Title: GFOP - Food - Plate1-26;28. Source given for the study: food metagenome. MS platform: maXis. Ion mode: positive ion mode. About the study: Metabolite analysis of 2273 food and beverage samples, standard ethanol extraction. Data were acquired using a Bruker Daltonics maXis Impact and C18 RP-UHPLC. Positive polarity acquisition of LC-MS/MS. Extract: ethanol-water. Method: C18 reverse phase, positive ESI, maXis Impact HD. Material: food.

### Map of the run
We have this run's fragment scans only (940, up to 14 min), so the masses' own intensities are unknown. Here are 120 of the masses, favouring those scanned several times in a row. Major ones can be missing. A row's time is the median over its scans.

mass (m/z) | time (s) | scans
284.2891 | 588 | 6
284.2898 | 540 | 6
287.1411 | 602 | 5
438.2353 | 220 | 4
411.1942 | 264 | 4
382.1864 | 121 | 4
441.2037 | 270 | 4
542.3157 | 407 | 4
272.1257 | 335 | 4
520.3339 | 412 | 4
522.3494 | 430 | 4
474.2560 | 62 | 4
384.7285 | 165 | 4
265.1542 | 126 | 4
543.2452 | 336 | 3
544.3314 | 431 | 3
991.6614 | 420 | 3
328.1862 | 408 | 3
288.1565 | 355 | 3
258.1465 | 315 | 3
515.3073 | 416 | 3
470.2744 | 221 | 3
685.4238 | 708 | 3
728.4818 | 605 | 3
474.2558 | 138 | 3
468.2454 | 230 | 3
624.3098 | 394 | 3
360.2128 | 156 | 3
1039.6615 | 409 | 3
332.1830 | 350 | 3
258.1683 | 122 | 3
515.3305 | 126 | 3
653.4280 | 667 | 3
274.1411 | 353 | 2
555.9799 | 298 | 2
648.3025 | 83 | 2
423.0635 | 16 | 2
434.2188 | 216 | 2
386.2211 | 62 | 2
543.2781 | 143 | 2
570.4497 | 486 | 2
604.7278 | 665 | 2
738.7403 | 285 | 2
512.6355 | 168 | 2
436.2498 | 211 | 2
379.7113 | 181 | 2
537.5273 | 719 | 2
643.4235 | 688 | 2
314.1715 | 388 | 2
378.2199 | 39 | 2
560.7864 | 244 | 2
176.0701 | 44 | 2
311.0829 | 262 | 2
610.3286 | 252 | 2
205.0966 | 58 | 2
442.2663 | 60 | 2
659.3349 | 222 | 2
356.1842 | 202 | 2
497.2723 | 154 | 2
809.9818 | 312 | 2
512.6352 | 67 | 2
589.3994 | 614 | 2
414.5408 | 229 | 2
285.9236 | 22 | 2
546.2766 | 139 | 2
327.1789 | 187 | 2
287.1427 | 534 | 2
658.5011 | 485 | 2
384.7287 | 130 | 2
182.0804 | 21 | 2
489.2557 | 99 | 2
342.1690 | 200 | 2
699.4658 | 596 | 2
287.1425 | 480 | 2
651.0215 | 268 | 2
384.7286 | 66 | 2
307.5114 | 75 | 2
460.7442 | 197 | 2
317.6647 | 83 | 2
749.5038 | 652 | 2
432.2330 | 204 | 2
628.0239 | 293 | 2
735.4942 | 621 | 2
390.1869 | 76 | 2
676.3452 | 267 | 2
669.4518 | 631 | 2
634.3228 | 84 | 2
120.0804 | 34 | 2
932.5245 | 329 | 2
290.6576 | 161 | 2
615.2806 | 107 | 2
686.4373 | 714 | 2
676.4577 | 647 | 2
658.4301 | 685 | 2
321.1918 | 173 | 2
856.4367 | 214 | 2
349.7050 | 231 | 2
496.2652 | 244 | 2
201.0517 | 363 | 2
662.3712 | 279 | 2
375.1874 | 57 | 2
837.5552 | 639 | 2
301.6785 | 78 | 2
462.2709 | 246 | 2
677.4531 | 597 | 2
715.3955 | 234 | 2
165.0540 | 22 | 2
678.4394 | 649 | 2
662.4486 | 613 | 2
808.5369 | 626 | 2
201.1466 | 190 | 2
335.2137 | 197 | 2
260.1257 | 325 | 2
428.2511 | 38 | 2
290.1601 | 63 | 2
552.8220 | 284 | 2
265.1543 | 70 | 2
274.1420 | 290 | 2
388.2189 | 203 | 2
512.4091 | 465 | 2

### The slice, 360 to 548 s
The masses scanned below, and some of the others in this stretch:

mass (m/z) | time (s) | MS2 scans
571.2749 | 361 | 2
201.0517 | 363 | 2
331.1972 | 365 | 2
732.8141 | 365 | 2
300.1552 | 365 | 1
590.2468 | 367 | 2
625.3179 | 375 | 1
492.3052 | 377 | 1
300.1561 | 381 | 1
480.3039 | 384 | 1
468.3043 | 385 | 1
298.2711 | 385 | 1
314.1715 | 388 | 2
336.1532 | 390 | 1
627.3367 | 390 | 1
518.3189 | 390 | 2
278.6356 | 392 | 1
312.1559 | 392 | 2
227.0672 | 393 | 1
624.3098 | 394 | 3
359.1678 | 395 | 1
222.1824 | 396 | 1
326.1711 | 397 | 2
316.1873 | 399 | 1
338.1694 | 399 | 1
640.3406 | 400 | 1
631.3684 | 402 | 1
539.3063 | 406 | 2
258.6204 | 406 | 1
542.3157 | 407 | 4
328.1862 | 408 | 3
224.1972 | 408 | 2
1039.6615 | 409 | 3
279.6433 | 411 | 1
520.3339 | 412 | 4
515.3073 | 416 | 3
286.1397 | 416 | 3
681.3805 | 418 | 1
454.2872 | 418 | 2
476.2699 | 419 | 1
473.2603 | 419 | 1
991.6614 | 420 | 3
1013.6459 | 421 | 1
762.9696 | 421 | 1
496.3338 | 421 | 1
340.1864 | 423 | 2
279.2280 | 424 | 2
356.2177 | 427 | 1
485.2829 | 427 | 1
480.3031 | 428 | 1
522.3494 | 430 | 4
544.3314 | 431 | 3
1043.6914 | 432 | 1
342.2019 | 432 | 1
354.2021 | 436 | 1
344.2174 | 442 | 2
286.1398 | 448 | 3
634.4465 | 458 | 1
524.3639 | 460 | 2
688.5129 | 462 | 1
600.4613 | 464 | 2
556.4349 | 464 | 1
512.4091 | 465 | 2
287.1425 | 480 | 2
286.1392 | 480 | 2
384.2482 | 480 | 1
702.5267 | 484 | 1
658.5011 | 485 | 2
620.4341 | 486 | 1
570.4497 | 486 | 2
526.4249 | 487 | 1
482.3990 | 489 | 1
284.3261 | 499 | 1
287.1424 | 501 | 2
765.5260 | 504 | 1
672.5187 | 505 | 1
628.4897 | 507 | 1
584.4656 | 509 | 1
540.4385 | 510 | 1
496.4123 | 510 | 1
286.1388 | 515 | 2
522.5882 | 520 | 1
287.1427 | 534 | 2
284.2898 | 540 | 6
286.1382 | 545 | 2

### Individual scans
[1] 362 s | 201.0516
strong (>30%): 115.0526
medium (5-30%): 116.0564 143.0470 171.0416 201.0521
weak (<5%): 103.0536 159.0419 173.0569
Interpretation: Candidate ion formulas, none certain: C10H10NaO3+, score 0.18. Neutral losses: CH2O to 171.0416.

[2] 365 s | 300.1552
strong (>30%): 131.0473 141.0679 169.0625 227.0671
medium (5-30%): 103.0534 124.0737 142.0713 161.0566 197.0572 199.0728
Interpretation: Candidate ion formulas, none certain: C13H22N3O5+, score 0.14.

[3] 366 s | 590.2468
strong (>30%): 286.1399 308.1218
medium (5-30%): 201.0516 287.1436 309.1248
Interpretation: Tentative composition C35H37NNaO6+. Another ion of the same compound would help confirm this.
Peak assignments:
- 201.0516: C10H10NaO3+
- 286.1399: C15H21NNaO3+

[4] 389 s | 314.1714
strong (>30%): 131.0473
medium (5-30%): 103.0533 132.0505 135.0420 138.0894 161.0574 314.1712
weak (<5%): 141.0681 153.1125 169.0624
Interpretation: Tentative composition C19H24NO3+. This scan alone may not settle the call.
Peak assignments:
- 103.0533: C8H7+
- 131.0473: C9H7O+
- 314.1712: precursor

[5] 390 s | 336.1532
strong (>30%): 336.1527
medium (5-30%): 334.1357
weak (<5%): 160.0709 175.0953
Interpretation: Composition C19H23NNaO3+; not identified further. Another ion of the same compound would help confirm this.

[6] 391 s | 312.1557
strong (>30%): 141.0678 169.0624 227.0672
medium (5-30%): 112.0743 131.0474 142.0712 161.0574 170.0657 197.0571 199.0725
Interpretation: Tentative composition C19H22NO3+. This scan alone may not settle the call. Much of the strong signal is not assigned to this ion.

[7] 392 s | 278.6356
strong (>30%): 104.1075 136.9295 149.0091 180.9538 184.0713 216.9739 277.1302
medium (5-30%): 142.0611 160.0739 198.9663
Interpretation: Unassigned.

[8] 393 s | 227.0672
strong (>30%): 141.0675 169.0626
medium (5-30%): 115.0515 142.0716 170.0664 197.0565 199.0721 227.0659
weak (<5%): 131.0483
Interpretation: Candidate ion formulas, none certain: C7H16O6P+, score 0.34; C12H12NaO3+, score 0.10. Neutral losses: CO to 199.0721, C3H2O3 to 141.0675.

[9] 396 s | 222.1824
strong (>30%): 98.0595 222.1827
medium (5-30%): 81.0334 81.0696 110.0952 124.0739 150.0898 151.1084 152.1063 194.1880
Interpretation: Probably FA 10:2 amide of pyrrolidine, C14H23NO, as [M+H]+.
Peak assignments:
- 81.0334: C5H5O+
- 81.0696: C6H9+
- 98.0595: C5H8NO+
- 110.0952: C7H12N+
- 124.0739: C7H10NO+ loss of C7H14
- 150.0898: C9H12NO+ loss of C5H12
- 152.1063: C9H14NO+ loss of C5H10
- 194.1880: C13H24N+ loss of CO
- 222.1827: precursor

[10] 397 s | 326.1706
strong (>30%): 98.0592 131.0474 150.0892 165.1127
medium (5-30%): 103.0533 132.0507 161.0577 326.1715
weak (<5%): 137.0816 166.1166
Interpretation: Tentatively O=C(C=CC=CCCC=Cc1ccc2c(c1)OCO2)N1CCCC1 (C20H23NO3, [M+H]+). Likely class: Benzodioxoles.
Peak assignments:
- 98.0592: C5H8NO+
- 103.0533: C8H7+
- 131.0474: C9H7O+
- 161.0577: C10H9O2+
- 326.1715: precursor
Chance of each structure for C20H23NO3 [M+H]+:
- O=C(C=CC=CCCC=Cc1ccc2c(c1)OCO2)N1CCCC1: 0.63
- not listed: 0.37

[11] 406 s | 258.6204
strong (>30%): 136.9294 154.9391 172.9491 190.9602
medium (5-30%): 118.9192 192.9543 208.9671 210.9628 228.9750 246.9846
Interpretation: Reads as inorganic or metal-containing ion.

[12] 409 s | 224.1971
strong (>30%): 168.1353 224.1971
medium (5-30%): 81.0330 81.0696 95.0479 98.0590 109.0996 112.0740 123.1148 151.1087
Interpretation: Neutral losses: C4H8 to 168.1353.

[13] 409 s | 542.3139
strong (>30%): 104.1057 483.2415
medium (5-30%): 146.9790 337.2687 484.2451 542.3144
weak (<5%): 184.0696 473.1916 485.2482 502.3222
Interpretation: Composition C26H50NNaO7P+; not identified further.

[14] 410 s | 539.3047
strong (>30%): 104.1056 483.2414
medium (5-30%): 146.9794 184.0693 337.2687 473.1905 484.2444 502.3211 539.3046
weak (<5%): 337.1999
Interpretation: Neutral losses: C4H8 to 483.2414. Low-mass fragments fit 104.1056 C5H14NO+.

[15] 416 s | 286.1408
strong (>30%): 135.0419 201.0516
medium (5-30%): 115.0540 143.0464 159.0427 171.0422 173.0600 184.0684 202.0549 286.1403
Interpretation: Tentative composition C17H20NO3+. May be an in-source fragment. Much of the strong signal is not assigned to this ion.

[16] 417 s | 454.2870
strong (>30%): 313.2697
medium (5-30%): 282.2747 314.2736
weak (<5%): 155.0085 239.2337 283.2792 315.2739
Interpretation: Composition C21H45NO7P+; not identified further. This scan alone may not settle the call.

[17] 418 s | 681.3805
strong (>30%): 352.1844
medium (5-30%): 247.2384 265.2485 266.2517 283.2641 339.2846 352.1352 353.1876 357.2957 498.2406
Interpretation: Candidate ion formulas, none certain: C34H58NaO12+, score 0.20.

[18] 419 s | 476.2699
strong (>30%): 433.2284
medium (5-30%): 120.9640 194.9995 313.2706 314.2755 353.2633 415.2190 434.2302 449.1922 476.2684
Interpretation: Tentatively the lipid LPE 16:0 (C21H44NO7P, [M+Na]+).
Peak assignments:
- 313.2706: C19H37O3+
- 353.2633: C19H38NaO4+
- 415.2190: C19H37NaO6P+ loss of C2H7NO
- 433.2284: C19H39NaO7P+ loss of C2H5N
- 476.2684: precursor

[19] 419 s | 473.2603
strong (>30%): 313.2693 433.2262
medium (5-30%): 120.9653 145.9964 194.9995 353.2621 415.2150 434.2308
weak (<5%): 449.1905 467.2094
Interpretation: Composition C22H43NaO7P+; not identified further. Another ion of the same compound would help confirm this. Much of the strong signal is not assigned to this ion.

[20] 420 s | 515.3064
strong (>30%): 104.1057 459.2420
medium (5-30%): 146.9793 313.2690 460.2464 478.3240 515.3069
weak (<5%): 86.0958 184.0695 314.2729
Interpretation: Neutral losses: C4H8 to 459.2420. Low-mass fragments fit 104.1057 C5H14NO+.

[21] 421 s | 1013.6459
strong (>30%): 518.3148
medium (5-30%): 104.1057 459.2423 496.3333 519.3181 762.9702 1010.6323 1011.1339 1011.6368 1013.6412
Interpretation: Composition C48H100N2NaO14P2+; not identified further.

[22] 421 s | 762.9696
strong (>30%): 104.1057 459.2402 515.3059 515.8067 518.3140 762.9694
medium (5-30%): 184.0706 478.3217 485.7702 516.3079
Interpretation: Low-mass fragments fit 104.1057 C5H14NO+.

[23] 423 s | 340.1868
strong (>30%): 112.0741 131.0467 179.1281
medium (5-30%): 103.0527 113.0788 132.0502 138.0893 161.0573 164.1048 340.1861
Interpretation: Composition C21H26NO3+; not identified further. This scan alone may not settle the call. Much of the strong signal is not assigned to this ion.

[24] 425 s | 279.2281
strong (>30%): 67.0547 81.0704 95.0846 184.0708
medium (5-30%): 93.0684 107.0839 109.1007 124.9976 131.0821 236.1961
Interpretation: Low-mass fragments fit 67.0547 C5H7+.

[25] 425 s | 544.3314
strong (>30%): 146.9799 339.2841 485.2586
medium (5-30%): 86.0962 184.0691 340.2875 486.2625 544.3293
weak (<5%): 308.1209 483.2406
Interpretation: Composition C26H52NNaO7P+; not identified further.

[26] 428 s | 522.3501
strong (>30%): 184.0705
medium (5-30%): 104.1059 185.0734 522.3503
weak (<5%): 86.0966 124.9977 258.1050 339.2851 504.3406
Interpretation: Composition C26H53NO7P+; not identified further. This scan alone may not settle the call.

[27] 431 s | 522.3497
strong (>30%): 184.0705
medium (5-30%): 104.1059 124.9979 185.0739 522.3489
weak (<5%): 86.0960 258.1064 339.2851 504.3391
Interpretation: Composition C26H53NO7P+; not identified further. This scan alone may not settle the call.

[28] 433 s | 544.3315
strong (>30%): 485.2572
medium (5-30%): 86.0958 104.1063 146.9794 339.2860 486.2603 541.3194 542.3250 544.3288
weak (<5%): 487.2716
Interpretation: Composition C26H52NNaO7P+; not identified further.

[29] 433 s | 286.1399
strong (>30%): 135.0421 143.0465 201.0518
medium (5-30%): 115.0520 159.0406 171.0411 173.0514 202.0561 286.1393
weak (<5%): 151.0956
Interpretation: Candidate ion formulas, none certain: C10H25NO6P+, score 0.35; C12H20N3O5+, score 0.25.

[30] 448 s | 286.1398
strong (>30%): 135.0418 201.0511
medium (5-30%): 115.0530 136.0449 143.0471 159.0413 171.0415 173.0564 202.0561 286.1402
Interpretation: Candidate ion formulas, none certain: C12H20N3O5+, score 0.31.

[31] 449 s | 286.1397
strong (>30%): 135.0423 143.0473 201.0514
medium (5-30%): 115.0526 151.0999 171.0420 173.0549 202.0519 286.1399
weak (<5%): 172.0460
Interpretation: Candidate ion formulas, none certain: C12H20N3O5+, score 0.32; C10H25NO6P+, score 0.22.

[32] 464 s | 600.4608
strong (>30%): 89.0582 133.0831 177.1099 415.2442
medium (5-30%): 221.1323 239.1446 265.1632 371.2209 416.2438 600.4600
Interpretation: Tentative composition C30H66NO10+. This scan alone may not settle the call. Much of the strong signal is not assigned to this ion.

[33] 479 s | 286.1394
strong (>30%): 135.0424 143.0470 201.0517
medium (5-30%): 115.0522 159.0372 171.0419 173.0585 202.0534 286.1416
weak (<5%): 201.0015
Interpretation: Candidate ion formulas, none certain: C12H20N3O5+, score 0.15.

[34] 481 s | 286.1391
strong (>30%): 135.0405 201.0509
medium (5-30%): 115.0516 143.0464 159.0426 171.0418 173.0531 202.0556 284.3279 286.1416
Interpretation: Candidate ion formulas, none certain: C12H20N3O5+, score 0.24.

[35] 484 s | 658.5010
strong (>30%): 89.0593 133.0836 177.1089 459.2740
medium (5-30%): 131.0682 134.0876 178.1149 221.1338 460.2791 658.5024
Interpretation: Tentative composition C40H68NO6+. Another ion of the same compound would help confirm this. Much of the strong signal is not assigned to this ion.

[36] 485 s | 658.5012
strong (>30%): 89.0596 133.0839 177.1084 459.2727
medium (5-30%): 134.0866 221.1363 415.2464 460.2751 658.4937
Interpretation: Composition C40H68NO6+; not identified further. Another ion of the same compound would help confirm this. Much of the strong signal is not assigned to this ion.

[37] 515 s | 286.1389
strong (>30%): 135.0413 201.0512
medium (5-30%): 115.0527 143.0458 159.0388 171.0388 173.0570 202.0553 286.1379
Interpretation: Candidate ion formulas, none certain: C12H20N3O5+, score 0.39.

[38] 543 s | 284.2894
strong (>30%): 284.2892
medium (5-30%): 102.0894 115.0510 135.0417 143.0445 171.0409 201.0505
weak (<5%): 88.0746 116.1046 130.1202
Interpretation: No confident match or formula.

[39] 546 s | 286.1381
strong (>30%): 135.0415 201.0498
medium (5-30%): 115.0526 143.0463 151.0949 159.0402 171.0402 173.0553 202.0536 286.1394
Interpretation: Candidate ion formulas, none certain: C12H20N3O5+, score 0.29.

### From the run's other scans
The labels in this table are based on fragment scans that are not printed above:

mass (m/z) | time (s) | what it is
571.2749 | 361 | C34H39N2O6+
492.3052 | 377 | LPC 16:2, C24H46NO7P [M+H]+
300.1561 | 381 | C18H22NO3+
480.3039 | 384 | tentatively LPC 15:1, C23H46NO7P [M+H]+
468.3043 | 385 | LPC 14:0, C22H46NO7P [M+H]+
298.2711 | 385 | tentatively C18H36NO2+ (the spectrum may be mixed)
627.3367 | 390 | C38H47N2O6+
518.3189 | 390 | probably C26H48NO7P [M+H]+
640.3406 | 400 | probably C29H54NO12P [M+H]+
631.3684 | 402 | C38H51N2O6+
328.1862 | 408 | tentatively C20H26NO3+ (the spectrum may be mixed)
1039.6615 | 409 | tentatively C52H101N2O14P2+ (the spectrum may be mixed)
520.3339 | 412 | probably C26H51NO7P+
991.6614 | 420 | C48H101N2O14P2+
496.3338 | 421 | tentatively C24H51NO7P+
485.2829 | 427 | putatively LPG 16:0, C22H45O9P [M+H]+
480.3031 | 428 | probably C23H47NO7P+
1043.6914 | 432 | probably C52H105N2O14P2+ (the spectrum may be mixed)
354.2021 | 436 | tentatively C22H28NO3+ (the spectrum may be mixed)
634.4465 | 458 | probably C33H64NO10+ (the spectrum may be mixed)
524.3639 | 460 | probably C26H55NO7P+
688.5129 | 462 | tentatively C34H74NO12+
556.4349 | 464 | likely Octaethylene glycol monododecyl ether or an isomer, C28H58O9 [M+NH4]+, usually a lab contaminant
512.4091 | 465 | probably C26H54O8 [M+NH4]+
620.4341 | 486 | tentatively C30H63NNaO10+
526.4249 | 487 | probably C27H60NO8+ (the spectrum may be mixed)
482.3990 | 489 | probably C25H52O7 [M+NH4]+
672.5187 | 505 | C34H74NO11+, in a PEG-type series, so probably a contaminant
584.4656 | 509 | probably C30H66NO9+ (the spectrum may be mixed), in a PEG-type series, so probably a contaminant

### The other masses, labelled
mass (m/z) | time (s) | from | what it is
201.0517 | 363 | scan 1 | no label
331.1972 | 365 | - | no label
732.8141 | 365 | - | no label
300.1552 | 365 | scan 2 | no label
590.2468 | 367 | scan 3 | tentatively C35H37NNaO6+
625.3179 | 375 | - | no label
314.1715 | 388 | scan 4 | tentatively C19H24NO3+
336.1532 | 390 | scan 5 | probably C19H23NNaO3+
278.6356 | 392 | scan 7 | no label
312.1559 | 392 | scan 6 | tentatively C19H22NO3+ (the spectrum may be mixed)
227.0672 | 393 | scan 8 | no label
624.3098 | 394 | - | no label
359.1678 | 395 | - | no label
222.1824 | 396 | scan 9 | likely FA 10:2 amide of pyrrolidine, C14H23NO [M+H]+
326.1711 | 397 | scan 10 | tentatively O=C(C=CC=CCCC=Cc1ccc2c(c1)OCO2)N1CCCC1, C20H23NO3 [M+H]+
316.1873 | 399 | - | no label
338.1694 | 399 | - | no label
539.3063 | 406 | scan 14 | no label
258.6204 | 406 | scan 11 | probably an inorganic or metal-containing ion
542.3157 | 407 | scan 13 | probably C26H50NNaO7P+
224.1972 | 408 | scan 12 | no label
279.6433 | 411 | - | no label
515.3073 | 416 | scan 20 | no label
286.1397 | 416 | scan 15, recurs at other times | tentatively C17H20NO3+ (the spectrum may be mixed) (perhaps background, or a peak's tail)
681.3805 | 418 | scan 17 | no label
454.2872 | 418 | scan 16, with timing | probably [M+H]+ of the molecule that gives 476.2699 (tentatively LPE 16:0)
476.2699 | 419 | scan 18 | tentatively LPE 16:0, C21H44NO7P [M+Na]+
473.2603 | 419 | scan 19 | probably C22H43NaO7P+ (the spectrum may be mixed)
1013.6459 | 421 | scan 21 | probably C48H100N2NaO14P2+
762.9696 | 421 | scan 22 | no label
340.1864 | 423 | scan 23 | probably C21H26NO3+ (the spectrum may be mixed)
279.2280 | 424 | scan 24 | no label
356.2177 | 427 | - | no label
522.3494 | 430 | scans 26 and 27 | probably C26H53NO7P+
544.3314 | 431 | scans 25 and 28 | probably C26H52NNaO7P+
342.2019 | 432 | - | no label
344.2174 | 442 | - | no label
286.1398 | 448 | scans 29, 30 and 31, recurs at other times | no label (perhaps background, or a peak's tail)
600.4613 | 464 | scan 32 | tentatively C30H66NO10+ (the spectrum may be mixed)
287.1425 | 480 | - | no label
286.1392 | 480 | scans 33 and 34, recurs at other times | no label (perhaps background, or a peak's tail)
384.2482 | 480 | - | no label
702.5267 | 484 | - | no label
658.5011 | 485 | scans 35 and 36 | tentatively C40H68NO6+ (the spectrum may be mixed)
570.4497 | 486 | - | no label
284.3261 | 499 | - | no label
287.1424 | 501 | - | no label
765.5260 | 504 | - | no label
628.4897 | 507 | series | probably an ethoxylated polymer, in a series with steps of C2H4O
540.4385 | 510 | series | probably an ethoxylated polymer, in a series with steps of C2H4O
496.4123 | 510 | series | probably an ethoxylated polymer, in a series with steps of C2H4O
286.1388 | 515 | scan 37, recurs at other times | no label (perhaps background, or a peak's tail)
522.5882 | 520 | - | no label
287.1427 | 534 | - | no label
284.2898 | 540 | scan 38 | no label
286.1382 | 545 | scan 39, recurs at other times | no label (perhaps background, or a peak's tail)

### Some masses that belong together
- At 419 s, 2 masses probably come from one molecule, tentatively LPE 16:0 (C21H44NO7P): 476.2699 [M+Na]+ and 454.2872 [M+H]+.